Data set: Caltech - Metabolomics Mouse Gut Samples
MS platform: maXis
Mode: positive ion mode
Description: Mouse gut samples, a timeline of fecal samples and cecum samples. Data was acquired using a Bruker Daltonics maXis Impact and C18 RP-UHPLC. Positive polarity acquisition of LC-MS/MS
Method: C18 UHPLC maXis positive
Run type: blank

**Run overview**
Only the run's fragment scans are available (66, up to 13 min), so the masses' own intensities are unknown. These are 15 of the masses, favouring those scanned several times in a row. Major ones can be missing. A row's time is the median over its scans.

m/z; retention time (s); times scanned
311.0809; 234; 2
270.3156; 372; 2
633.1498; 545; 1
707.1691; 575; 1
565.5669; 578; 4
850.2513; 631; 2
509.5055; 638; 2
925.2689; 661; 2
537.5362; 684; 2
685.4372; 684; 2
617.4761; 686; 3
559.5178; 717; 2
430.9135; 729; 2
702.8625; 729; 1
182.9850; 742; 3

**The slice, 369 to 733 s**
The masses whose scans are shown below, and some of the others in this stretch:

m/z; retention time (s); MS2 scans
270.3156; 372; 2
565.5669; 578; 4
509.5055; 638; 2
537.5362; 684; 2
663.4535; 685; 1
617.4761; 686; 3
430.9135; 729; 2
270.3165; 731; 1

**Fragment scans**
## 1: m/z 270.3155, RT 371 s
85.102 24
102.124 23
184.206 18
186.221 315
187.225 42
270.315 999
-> Ion formula C18H40N+; adduct and structure open. Confidence 1.00. Class: Organonitrogen compounds.
Fragment ions:
- 184.206 C12H26N+ (loss of C6H14)
- 186.221 C12H28N+ (loss of C6H12)
- 270.315 precursor

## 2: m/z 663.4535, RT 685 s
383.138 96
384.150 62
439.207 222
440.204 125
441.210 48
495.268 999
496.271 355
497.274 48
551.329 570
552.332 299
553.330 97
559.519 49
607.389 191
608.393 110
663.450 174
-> Putatively Tris(2,4-di-tert-butylphenyl)phosphate (C42H63O4P, [M+H]+): CC(C)(C)c1ccc(OP(=O)(Oc2ccc(C(C)(C)C)cc2C(C)(C)C)Oc2ccc(C(C)(C)C)cc2C(C)(C)C)c(C(C)(C)C)c1 Stereochemistry is not determined. Class: Organic acids and derivatives > Organic phosphoric acids and derivatives.
Fragment ions:
- 383.138 C22H24O4P+
- 551.329 C34H48O4P+ (loss of C8H16)
- 552.332 C34H49O4P+•
- 607.389 C38H56O4P+ (loss of C4H8)
- 608.393 C38H57O4P+•
- 663.450 precursor

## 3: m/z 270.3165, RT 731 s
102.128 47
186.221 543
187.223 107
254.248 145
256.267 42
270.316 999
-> Ion formula C18H40N+; adduct and structure open. Confidence 0.97. Class: Organonitrogen compounds.
Fragment ions:
- 102.128 C6H16N+ (loss of C12H24)
- 186.221 C12H28N+ (loss of C6H12)
- 270.316 precursor

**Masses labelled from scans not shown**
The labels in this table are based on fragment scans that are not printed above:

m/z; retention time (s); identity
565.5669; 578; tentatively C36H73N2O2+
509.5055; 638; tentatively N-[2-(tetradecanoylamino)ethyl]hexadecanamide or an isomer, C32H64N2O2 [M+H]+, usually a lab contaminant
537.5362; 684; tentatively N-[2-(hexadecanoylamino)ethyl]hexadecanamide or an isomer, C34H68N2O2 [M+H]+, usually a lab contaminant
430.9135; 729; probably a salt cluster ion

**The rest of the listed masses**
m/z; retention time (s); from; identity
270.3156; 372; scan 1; C18H40N+
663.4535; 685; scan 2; putatively Tris(2,4-di-tert-butylphenyl)phosphate, C42H63O4P [M+H]+, usually a lab contaminant
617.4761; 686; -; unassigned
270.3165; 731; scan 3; C18H40N+